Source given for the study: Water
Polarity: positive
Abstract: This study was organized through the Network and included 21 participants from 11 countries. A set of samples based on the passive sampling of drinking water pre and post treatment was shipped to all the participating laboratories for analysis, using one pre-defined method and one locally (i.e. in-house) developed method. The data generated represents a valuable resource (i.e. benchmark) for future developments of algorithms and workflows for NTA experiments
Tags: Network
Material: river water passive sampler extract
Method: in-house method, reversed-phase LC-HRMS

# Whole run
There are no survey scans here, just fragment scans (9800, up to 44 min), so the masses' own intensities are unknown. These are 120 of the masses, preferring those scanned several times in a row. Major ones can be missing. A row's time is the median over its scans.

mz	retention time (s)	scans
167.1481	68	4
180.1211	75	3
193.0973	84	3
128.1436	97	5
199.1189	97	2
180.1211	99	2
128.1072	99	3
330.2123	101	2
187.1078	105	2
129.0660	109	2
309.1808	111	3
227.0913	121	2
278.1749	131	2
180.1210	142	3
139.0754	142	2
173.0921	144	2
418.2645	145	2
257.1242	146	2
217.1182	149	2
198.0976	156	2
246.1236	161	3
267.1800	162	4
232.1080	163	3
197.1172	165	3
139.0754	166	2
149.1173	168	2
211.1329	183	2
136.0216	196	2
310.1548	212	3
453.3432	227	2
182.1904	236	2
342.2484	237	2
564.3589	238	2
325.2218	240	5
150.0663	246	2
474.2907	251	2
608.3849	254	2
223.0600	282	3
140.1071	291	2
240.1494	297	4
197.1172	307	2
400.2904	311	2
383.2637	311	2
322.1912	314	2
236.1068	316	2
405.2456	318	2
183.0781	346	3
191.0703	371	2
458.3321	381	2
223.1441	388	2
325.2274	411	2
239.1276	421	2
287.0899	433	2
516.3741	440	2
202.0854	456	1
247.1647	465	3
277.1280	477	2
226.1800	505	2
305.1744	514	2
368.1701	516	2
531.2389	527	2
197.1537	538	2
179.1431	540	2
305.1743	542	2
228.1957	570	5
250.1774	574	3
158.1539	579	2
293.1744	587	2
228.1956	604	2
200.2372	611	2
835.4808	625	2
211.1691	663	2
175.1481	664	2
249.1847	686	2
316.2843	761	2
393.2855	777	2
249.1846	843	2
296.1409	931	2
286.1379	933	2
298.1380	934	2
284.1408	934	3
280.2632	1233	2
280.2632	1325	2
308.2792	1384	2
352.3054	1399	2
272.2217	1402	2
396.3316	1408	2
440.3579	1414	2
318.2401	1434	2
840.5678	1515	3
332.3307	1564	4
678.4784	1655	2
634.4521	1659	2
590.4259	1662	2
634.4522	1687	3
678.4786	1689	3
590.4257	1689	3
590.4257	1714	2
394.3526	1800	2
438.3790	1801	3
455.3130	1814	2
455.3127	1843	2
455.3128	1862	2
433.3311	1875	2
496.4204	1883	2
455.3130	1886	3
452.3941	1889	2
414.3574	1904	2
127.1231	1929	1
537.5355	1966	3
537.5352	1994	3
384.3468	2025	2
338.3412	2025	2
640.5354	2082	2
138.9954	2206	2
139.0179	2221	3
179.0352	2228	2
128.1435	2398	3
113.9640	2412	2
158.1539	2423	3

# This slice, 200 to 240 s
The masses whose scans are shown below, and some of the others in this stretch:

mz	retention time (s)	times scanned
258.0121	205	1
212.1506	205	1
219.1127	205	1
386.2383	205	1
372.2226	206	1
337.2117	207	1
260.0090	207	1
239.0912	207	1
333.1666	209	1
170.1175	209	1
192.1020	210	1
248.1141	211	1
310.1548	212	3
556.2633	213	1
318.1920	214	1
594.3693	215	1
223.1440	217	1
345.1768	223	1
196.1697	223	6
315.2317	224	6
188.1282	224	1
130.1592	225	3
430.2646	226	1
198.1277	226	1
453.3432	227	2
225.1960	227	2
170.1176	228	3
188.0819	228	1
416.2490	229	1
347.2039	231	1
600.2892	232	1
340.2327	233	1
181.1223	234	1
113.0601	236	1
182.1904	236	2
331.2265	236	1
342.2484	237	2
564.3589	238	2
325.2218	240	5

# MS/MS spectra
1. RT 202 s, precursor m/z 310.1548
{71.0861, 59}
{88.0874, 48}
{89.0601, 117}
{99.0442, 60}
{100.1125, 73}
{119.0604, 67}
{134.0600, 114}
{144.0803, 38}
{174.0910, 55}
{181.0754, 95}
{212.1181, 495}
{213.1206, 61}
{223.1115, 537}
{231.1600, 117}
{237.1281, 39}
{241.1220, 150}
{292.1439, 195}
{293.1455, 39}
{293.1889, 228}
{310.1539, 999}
Likely formula C18H19N3O2 ([M+H]+, ion C18H20N3O2+). (p = 0.91). Likely class: Benzene and substituted derivatives.
Ranked candidates for C18H19N3O2 [M+H]+: CC(=O)CCC(=O)NC(=Nc1ccccc1)Nc1ccccc1 (in silico), p=0.16 | other, p=0.84
Fragment ions: 310.1539 precursor | 292.1439 C18H18N3O+ loss of H2O | 241.1220 C16H17O2+ loss of C2H3N3 | 237.1281 C17H17O+ loss of CH3N3O | 223.1115 C16H15O+ loss of C2H5N3O | 212.1181 C13H14N3+ loss of C5H6O2 | 181.0754 C12H9N2+ | 174.0910 C11H12NO+ | 144.0803 C10H10N+ | 134.0600 C8H8NO+ | 119.0604 C7H7N2+ | 100.1125 C6H14N+ | 99.0442 C5H7O2+ | 88.0874 C3H10N3+ | 71.0861 C5H11+

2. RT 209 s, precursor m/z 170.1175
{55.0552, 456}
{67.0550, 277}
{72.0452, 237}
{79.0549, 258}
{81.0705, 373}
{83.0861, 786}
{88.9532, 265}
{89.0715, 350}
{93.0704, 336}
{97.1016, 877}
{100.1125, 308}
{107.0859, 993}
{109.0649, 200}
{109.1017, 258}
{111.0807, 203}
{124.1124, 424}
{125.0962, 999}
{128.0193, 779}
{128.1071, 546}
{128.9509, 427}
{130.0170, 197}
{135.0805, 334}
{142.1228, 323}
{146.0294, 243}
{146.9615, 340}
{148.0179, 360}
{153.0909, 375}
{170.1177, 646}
Ion formula C9H16NO2+; adduct and structure open. (p = 0.99).
Fragment ions: 170.1177 precursor | 153.0909 C9H13O2+ loss of NH3 | 142.1228 C8H16NO+ loss of CO | 135.0805 C9H11O+ loss of H2O + NH3 | 128.1071 C7H14NO+ loss of C2H2O | 125.0962 C8H13O+ loss of CH3NO | 124.1124 C8H14N+ loss of CH2O2 | 111.0807 C7H11O+ loss of C2H5NO | 109.1017 C8H13+ loss of CH3NO2 | 109.0649 C7H9O+ loss of C2H7NO | 107.0859 C8H11+ loss of CH5NO2 | 100.1125 C6H14N+ loss of C3H2O2 | 97.1016 C7H13+ loss of C2H3NO2 | 93.0704 C7H9+ loss of C2H7NO2 | 83.0861 C6H11+ loss of C3H5NO2 | 81.0705 C6H9+ loss of C3H7NO2 | 79.0549 C6H7+ loss of C3H9NO2 | 72.0452 C3H6NO+ loss of C6H10O | 67.0550 C5H7+ | 55.0552 C4H7+

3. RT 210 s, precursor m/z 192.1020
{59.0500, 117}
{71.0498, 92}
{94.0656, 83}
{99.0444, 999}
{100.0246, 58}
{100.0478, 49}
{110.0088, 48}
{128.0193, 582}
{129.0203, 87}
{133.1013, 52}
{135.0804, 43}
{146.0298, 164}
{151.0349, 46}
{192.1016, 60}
Ion formula C11H14NO2+; adduct and structure open. (p = 0.98). Likely class: Benzene and substituted derivatives.
Fragment ions: 192.1016 precursor | 135.0804 C9H11O+ loss of C2H3NO | 133.1013 C10H13+ loss of CHNO2 | 99.0444 C5H7O2+ loss of C6H7N | 94.0656 C6H8N+ loss of C5H6O2 | 71.0498 C4H7O+ | 59.0500 C3H7O+

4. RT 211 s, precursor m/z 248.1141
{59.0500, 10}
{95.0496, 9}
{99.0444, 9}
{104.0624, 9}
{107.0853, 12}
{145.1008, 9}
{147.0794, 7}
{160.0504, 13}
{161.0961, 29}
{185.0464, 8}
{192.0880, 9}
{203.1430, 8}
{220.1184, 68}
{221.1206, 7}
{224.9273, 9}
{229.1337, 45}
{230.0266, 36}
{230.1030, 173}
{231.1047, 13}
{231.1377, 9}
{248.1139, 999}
Neutral losses: H2O to 230.1030, CO to 220.1184. By mass alone: 145.1008 C11H13+, 107.0853 C8H11+, 99.0444 C5H7O2+, 95.0496 C6H7O+. No formula scored well. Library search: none.

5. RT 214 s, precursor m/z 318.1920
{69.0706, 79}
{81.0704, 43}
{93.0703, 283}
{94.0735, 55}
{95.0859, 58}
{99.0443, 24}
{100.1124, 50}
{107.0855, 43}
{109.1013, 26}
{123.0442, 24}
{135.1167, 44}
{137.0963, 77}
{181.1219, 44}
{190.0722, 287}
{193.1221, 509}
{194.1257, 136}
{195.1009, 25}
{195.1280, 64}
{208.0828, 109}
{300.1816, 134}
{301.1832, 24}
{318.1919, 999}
Neutral losses: H2O to 300.1816. By mass alone: 137.0963 C9H13O+, 135.1167 C10H15+, 109.1013 C8H13+, 107.0855 C8H11+, 100.1124 C6H14N+, 95.0859 C7H11+, 93.0703 C7H9+, 81.0704 C6H9+. No formula scored well. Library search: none.

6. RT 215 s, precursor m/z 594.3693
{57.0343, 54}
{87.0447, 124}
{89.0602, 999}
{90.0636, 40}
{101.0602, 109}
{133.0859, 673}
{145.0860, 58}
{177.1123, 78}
Likely formula C25H52O14 ([M+NH4]+, ion C25H56NO14+). (p = 0.97). Likely class: Glycerolipids.
Ranked candidates for C25H52O14 [M+NH4]+: OCCOCCOCCOCCOCCOCCOCC(O)COCCOCCOCCOCCOCCO (in silico), p=0.07 | OCCOCCOCCOCCOCCOCCOCCOCCOCCOCCOCCOCC(O)CO (in silico), p=0.05 | COC(O)COCCOCCOCCOCCOCCOCCOCCOCCOCCOCCOCCO, p=0.04 | OCCOCCOCCOCCOCCOCCOCCOCC(O)COCCOCCOCCOCCO (in silico), p=0.03 | other, p=0.81
Fragment ions: 177.1123 C8H17O4+ | 145.0860 C7H13O3+ | 133.0859 C6H13O3+ | 101.0602 C5H9O2+ | 89.0602 C4H9O2+ | 87.0447 C4H7O2+ | 57.0343 C3H5O+

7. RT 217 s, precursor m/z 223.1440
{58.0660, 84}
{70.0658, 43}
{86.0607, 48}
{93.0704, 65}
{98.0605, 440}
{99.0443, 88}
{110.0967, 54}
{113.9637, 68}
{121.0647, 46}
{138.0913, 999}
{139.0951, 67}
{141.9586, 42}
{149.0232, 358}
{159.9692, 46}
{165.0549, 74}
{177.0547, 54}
Tentative composition C12H19N2O2+. (p = 0.65).
Fragment ions: 138.0913 C8H12NO+ loss of C4H7NO | 121.0647 C8H9O+ | 110.0967 C7H12N+ | 99.0443 C5H7O2+ | 98.0605 C5H8NO+ | 93.0704 C7H9+ | 86.0607 C4H8NO+ | 70.0658 C4H8N+ | 58.0660 C3H8N+

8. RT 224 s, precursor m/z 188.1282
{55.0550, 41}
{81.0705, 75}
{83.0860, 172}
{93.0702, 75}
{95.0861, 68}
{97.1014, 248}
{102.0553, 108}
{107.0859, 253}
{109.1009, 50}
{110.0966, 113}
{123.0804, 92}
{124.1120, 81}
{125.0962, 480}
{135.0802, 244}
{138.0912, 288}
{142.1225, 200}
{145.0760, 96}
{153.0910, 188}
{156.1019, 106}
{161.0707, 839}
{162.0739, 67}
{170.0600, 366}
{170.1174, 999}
Ion formula C9H18NO3+; adduct and structure open. (p = 1.00).
Fragment ions: 170.1174 C9H16NO2+ loss of H2O | 156.1019 C8H14NO2+ loss of CH4O | 153.0910 C9H13O2+ loss of H2O + NH3 | 142.1225 C8H16NO+ loss of CH2O2 | 138.0912 C8H12NO+ | 135.0802 C9H11O+ loss of 2 H2O + NH3 | 125.0962 C8H13O+ loss of CH5NO2 | 124.1120 C8H14N+ loss of CH2O2 + H2O | 123.0804 C8H11O+ | 110.0966 C7H12N+ loss of C2H6O3 | 109.1009 C8H13+ loss of CH5NO3 | 107.0859 C8H11+ | 102.0553 C4H8NO2+ loss of C5H10O | 97.1014 C7H13+ loss of C2H5NO3 | 95.0861 C7H11+ loss of C2H7NO3 | 93.0702 C7H9+ | 83.0860 C6H11+ | 81.0705 C6H9+ | 55.0550 C4H7+

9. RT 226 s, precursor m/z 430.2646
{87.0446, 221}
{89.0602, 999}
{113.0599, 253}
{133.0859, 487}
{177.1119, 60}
Likely formula C18H36O10 ([M+NH4]+, ion C18H40NO10+). (p = 0.96).
Ranked candidates for C18H36O10 [M+NH4]+: O=C(O)CCCOCCOCCOCCOCCOCCOCCOCCO (in silico), p=0.08 | COC(=O)CCOCCOCCOCCOCCOCCOCCOCCO, p=0.08 | O=CCOCCOCCOCCOCCOCCOCCOCCOCCO (in silico), p=0.04 | other, p=0.80
Fragment ions: 177.1119 C8H17O4+ | 133.0859 C6H13O3+ | 113.0599 C6H9O2+ | 89.0602 C4H9O2+ | 87.0446 C4H7O2+

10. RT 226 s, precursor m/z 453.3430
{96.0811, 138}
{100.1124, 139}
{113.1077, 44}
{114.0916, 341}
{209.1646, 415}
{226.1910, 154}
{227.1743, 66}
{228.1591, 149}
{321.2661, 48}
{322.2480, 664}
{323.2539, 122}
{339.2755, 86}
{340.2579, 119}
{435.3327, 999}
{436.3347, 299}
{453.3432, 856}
Ion formula C24H45N4O4+; adduct and structure open. (p = 0.98). Likely class: Lactams.
Fragment ions: 453.3432 precursor | 435.3327 C24H43N4O3+ loss of H2O | 339.2755 C18H35N4O2+ | 322.2480 C18H32N3O2+ | 228.1591 C12H22NO3+ | 226.1910 C12H24N3O+ | 209.1646 C12H21N2O+ | 114.0916 C6H12NO+ | 113.1077 C6H13N2+ | 100.1124 C6H14N+ | 96.0811 C6H10N+

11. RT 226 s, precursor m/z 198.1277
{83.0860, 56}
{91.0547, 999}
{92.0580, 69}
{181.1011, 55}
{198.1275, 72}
Ion formula C14H16N+; adduct and structure open. (p = 1.00). Likely class: Benzene and substituted derivatives.
Fragment ions: 198.1275 precursor | 181.1011 C14H13+ loss of NH3 | 91.0547 C7H7+ | 83.0860 C6H11+

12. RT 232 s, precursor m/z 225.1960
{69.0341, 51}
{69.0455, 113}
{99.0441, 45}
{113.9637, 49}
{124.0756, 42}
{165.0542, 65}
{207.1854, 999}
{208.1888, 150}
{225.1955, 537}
Likely formula C13H24N2O ([M+H]+, ion C13H25N2O+). (p = 0.92).
Ranked candidates for C13H24N2O [M+H]+: 1-(1H-imidazol-2-yl)decan-1-ol, CCCCCCCCCC(O)c1ncc[nH]1, p=0.36 | 1-(1H-imidazol-2-yl)decan-2-ol, CCCCCCCCC(O)Cc1ncc[nH]1, p=0.12 | CCCCCCCCCC(O)c1cnc[nH]1 (in silico), p=0.04 | other, p=0.48
Fragment ions: 225.1955 precursor | 207.1854 C13H23N2+ loss of H2O | 124.0756 C7H10NO+ | 69.0455 C3H5N2+ | 69.0341 C4H5O+

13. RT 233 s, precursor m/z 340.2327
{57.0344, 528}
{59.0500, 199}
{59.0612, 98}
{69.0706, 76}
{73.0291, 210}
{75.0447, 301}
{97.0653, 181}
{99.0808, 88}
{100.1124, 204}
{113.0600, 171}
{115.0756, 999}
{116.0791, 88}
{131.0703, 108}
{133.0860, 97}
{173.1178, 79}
Ion formula C15H34NO7+; adduct and structure open. (p = 0.99).
Fragment ions: 173.1178 C9H17O3+ | 133.0860 C6H13O3+ | 131.0703 C6H11O3+ | 115.0756 C6H11O2+ | 113.0600 C6H9O2+ | 99.0808 C6H11O+ | 97.0653 C6H9O+ | 75.0447 C3H7O2+ | 73.0291 C3H5O2+ | 69.0706 C5H9+ | 59.0500 C3H7O+ | 57.0344 C3H5O+

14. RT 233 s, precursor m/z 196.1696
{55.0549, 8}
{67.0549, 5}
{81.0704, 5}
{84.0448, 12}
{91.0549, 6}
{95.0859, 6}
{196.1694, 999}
Ion formula C12H22NO+; adduct and structure open. (p = 1.00).
Fragment ions: 196.1694 precursor | 95.0859 C7H11+ | 91.0549 C7H7+ | 84.0448 C4H6NO+ | 81.0704 C6H9+ | 67.0549 C5H7+ | 55.0549 C4H7+

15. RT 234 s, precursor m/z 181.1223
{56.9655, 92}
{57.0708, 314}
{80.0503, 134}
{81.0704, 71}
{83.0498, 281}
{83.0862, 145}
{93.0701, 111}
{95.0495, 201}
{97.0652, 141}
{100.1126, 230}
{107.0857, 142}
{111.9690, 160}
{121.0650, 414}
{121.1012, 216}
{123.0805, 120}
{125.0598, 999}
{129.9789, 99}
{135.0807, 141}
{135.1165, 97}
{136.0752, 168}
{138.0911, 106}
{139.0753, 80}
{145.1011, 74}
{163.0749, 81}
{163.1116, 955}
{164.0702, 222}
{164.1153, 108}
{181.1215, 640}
Ion formula C11H17O2+; adduct and structure open. (p = 0.99).
Fragment ions: 181.1215 precursor | 163.1116 C11H15O+ loss of H2O | 145.1011 C11H13+ loss of 2 H2O | 139.0753 C8H11O2+ loss of C3H6 | 135.1165 C10H15+ loss of CH2O2 | 135.0807 C9H11O+ loss of C2H6O | 125.0598 C7H9O2+ loss of C4H8 | 123.0805 C8H11O+ loss of C3H6O | 121.1012 C9H13+ loss of C2H4O2 | 121.0650 C8H9O+ loss of C3H8O | 107.0857 C8H11+ loss of C3H6O2 | 97.0652 C6H9O+ loss of C5H8O | 95.0495 C6H7O+ loss of C5H10O | 93.0701 C7H9+ loss of C4H8O2 | 83.0862 C6H11+ loss of C5H6O2 | 83.0498 C5H7O+ loss of C6H10O | 81.0704 C6H9+ | 57.0708 C4H9+

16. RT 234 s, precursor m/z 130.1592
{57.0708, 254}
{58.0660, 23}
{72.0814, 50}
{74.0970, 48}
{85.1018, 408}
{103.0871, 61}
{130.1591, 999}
Ion formula C8H20N+; adduct and structure open. (p = 0.97). Likely class: Organonitrogen compounds.
Fragment ions: 130.1591 precursor | 85.1018 C6H13+ loss of C2H7N | 74.0970 C4H12N+ loss of C4H8 | 72.0814 C4H10N+ loss of C4H10 | 58.0660 C3H8N+ loss of C5H12 | 57.0708 C4H9+ loss of C4H11N

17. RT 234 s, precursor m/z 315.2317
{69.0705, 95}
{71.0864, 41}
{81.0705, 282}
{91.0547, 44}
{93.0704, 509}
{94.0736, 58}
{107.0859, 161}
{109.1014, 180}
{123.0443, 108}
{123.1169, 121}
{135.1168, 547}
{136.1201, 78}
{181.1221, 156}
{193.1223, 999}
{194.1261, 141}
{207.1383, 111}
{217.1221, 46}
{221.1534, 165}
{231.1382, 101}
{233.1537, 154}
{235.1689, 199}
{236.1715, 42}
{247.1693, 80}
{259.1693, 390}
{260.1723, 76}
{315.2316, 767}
Likely formula C21H30O2 ([M+H]+, ion C21H31O2+). (p = 0.95).
Ranked candidates for C21H30O2 [M+H]+: delta9-Tetrahydrocannabinol, CCCCCc1cc(O)c2c(c1)OC(C)(C)C1CCC(C)=CC21, p=0.21 | Cannabidiol, C=C(C)C1CCC(C)=CC1c1c(O)cc(CCCCC)cc1O, p=0.19 | Isotetrahydrocannabinol, C=C(C)C1CCC2(C)CC1c1c(O)cc(CCCCC)cc1O2, p=0.04 | C=C(C)C1CCC=C(C)C1c1c(O)cc(CCCCC)cc1O, p=0.04 | CC=CC1CCC(C)=CC1c1c(O)cc(CCCCC)cc1O, p=0.04 | other, p=0.48
Fragment ions: 315.2316 precursor | 259.1693 C17H23O2+ loss of C4H8 | 247.1693 C16H23O2+ loss of C5H8 | 235.1689 C15H23O2+ loss of C6H8 | 233.1537 C15H21O2+ loss of C6H10 | 231.1382 C15H19O2+ loss of C6H12 | 221.1534 C14H21O2+ loss of C7H10 | 217.1221 C14H17O2+ loss of C7H14 | 207.1383 C13H19O2+ | 193.1223 C12H17O2+ | 181.1221 C11H17O2+ | 135.1168 C10H15+ | 123.1169 C9H15+ | 123.0443 C7H7O2+ | 109.1014 C8H13+ | 107.0859 C8H11+ | 93.0704 C7H9+ | 91.0547 C7H7+ | 81.0705 C6H9+ | 71.0864 C5H11+ | 69.0705 C5H9+

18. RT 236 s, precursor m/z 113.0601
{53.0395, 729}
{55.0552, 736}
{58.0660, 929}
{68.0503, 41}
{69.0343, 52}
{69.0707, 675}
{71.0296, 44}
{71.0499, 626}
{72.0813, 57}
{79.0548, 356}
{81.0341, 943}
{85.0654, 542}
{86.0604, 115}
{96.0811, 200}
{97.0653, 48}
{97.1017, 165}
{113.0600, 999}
Likely formula C6H8O2 ([M+H]+, ion C6H9O2+). (p = 0.81).
Fragment ions: 113.0600 precursor | 85.0654 C5H9O+ loss of CO | 81.0341 C5H5O+ loss of CH4O | 71.0499 C4H7O+ loss of C2H2O | 69.0707 C5H9+ loss of CO2 | 69.0343 C4H5O+ loss of C2H4O | 55.0552 C4H7+ loss of C2H2O2 | 53.0395 C4H5+ loss of C2H4O2

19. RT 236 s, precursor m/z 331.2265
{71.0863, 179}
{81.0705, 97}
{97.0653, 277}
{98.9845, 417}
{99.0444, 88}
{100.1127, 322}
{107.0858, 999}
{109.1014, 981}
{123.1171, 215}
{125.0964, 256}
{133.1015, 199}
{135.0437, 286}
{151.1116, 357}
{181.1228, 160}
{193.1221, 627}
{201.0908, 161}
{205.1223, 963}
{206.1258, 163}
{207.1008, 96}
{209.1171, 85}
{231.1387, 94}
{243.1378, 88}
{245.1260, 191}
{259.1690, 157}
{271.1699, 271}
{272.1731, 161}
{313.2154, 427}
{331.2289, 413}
Likely formula C21H30O3 ([M+H]+, ion C21H31O3+). (p = 0.92).
Fragment ions: 331.2289 precursor | 313.2154 C21H29O2+ loss of H2O | 271.1699 C18H23O2+ loss of C3H8O | 259.1690 C17H23O2+ loss of C4H8O | 243.1378 C16H19O2+ loss of C5H12O | 231.1387 C15H19O2+ | 209.1171 C12H17O3+ | 207.1008 C12H15O3+ | 205.1223 C13H17O2+ | 201.0908 C13H13O2+ | 193.1221 C12H17O2+ | 181.1228 C11H17O2+ | 151.1116 C10H15O+ | 135.0437 C8H7O2+ | 133.1015 C10H13+ | 125.0964 C8H13O+ | 123.1171 C9H15+ | 109.1014 C8H13+ | 107.0858 C8H11+ | 99.0444 C5H7O2+ | 97.0653 C6H9O+ | 81.0705 C6H9+ | 71.0863 C5H11+

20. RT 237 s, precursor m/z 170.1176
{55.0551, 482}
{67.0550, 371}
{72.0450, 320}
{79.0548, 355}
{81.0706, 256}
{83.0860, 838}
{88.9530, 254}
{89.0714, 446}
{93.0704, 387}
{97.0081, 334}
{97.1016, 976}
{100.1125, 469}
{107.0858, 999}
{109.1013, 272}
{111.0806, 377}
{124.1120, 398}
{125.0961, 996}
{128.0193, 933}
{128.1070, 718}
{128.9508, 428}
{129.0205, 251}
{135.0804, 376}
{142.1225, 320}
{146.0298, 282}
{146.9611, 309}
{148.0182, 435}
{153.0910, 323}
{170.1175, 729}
Ion formula C9H16NO2+; adduct and structure open. (p = 0.99).
Fragment ions: 170.1175 precursor | 153.0910 C9H13O2+ loss of NH3 | 142.1225 C8H16NO+ loss of CO | 135.0804 C9H11O+ loss of H2O + NH3 | 128.1070 C7H14NO+ loss of C2H2O | 125.0961 C8H13O+ loss of CH3NO | 124.1120 C8H14N+ loss of CH2O2 | 111.0806 C7H11O+ loss of C2H5NO | 109.1013 C8H13+ loss of CH3NO2 | 107.0858 C8H11+ loss of CH5NO2 | 100.1125 C6H14N+ loss of C3H2O2 | 97.1016 C7H13+ loss of C2H3NO2 | 93.0704 C7H9+ loss of C2H7NO2 | 83.0860 C6H11+ loss of C3H5NO2 | 81.0706 C6H9+ loss of C3H7NO2 | 79.0548 C6H7+ loss of C3H9NO2 | 72.0450 C3H6NO+ loss of C6H10O | 67.0550 C5H7+ | 55.0551 C4H7+

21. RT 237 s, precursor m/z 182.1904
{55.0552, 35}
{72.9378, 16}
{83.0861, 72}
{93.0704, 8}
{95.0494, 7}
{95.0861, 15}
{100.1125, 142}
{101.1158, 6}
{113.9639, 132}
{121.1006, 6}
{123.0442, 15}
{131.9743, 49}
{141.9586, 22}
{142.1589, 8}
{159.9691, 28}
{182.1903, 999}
Ion formula C12H24N+; adduct and structure open. (p = 1.00). Likely class: Organonitrogen compounds.
Fragment ions: 182.1903 precursor | 142.1589 C9H20N+ loss of C3H4 | 100.1125 C6H14N+ loss of C6H10 | 95.0861 C7H11+ loss of C5H13N | 93.0704 C7H9+ | 83.0861 C6H11+ loss of C6H13N | 55.0552 C4H7+

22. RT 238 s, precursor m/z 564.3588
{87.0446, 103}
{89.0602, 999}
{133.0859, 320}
Best structure, with high confidence: dodecaethylene glycol, OCCOCCOCCOCCOCCOCCOCCOCCOCCOCCOCCOCCO (C24H50O13, [M+NH4]+). (p = 0.96). Likely class: Organooxygen compounds.
Ranked candidates for C24H50O13 [M+NH4]+: dodecaethylene glycol, OCCOCCOCCOCCOCCOCCOCCOCCOCCOCCOCCOCCO, p=0.96 | other, p=0.04
Fragment ions: 133.0859 C6H13O3+ from *CCOCCOCCO | 89.0602 C4H9O2+ from *CCOCCO | 87.0446 C4H7O2+

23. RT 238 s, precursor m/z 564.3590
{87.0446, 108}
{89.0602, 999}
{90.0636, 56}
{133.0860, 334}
Best structure, with high confidence: dodecaethylene glycol, OCCOCCOCCOCCOCCOCCOCCOCCOCCOCCOCCOCCO (C24H50O13, [M+NH4]+). (p = 0.96). Likely class: Organooxygen compounds.
Ranked candidates for C24H50O13 [M+NH4]+: dodecaethylene glycol, OCCOCCOCCOCCOCCOCCOCCOCCOCCOCCOCCOCCO, p=0.96 | other, p=0.04
Fragment ions: 133.0860 C6H13O3+ from *CCOCCOCCO | 89.0602 C4H9O2+ from *CCOCCO | 87.0446 C4H7O2+

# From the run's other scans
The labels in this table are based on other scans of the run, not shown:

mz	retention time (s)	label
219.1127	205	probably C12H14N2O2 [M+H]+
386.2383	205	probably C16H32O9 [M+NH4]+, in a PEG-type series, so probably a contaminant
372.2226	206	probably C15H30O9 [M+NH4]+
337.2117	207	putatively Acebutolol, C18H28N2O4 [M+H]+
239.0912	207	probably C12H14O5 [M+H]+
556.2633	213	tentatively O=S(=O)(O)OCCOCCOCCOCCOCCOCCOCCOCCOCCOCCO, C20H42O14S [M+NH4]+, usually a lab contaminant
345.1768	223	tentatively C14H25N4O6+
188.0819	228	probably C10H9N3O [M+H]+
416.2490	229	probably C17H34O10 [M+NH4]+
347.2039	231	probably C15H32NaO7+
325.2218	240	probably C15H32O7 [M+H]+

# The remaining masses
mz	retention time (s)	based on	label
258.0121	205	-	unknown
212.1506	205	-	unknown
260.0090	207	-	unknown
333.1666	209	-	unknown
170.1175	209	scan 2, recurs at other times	C9H16NO2+ (perhaps background, or a peak's tail)
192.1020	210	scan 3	C11H14NO2+
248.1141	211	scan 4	unknown
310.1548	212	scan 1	probably C18H19N3O2 [M+H]+
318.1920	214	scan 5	unknown
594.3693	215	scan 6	probably C25H52O14 [M+NH4]+, in a PEG-type series, so probably a contaminant
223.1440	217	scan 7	tentatively C12H19N2O2+
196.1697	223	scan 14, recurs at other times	C12H22NO+ (perhaps background, or a peak's tail)
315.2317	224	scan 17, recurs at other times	probably C21H30O2 [M+H]+ (perhaps background, or a peak's tail)
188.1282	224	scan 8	C9H18NO3+
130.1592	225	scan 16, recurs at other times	C8H20N+ (perhaps background, or a peak's tail)
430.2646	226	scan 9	probably C18H36O10 [M+NH4]+, in a PEG-type series, so probably a contaminant
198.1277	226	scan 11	C14H16N+
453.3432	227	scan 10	C24H45N4O4+
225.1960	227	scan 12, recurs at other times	probably C13H24N2O [M+H]+ (perhaps background, or a peak's tail)
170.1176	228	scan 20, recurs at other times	C9H16NO2+ (perhaps background, or a peak's tail)
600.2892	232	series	probably an ethoxylated polymer, in a series 44.026 Da apart in neutral mass
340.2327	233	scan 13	C15H34NO7+
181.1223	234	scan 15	C11H17O2+
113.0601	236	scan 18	probably C6H8O2 [M+H]+
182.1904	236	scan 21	C12H24N+
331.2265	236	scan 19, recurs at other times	probably C21H30O3 [M+H]+ (perhaps background, or a peak's tail)
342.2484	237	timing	probably [M+NH4]+ of the molecule that gives 325.2218 (C15H32O7)
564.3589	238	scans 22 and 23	dodecaethylene glycol, C24H50O13 [M+NH4]+, usually a lab contaminant

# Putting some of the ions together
- At 240 s, 2 masses probably come from one molecule, C15H32O7: 325.2218 [M+H]+ and 342.2484 [M+NH4]+.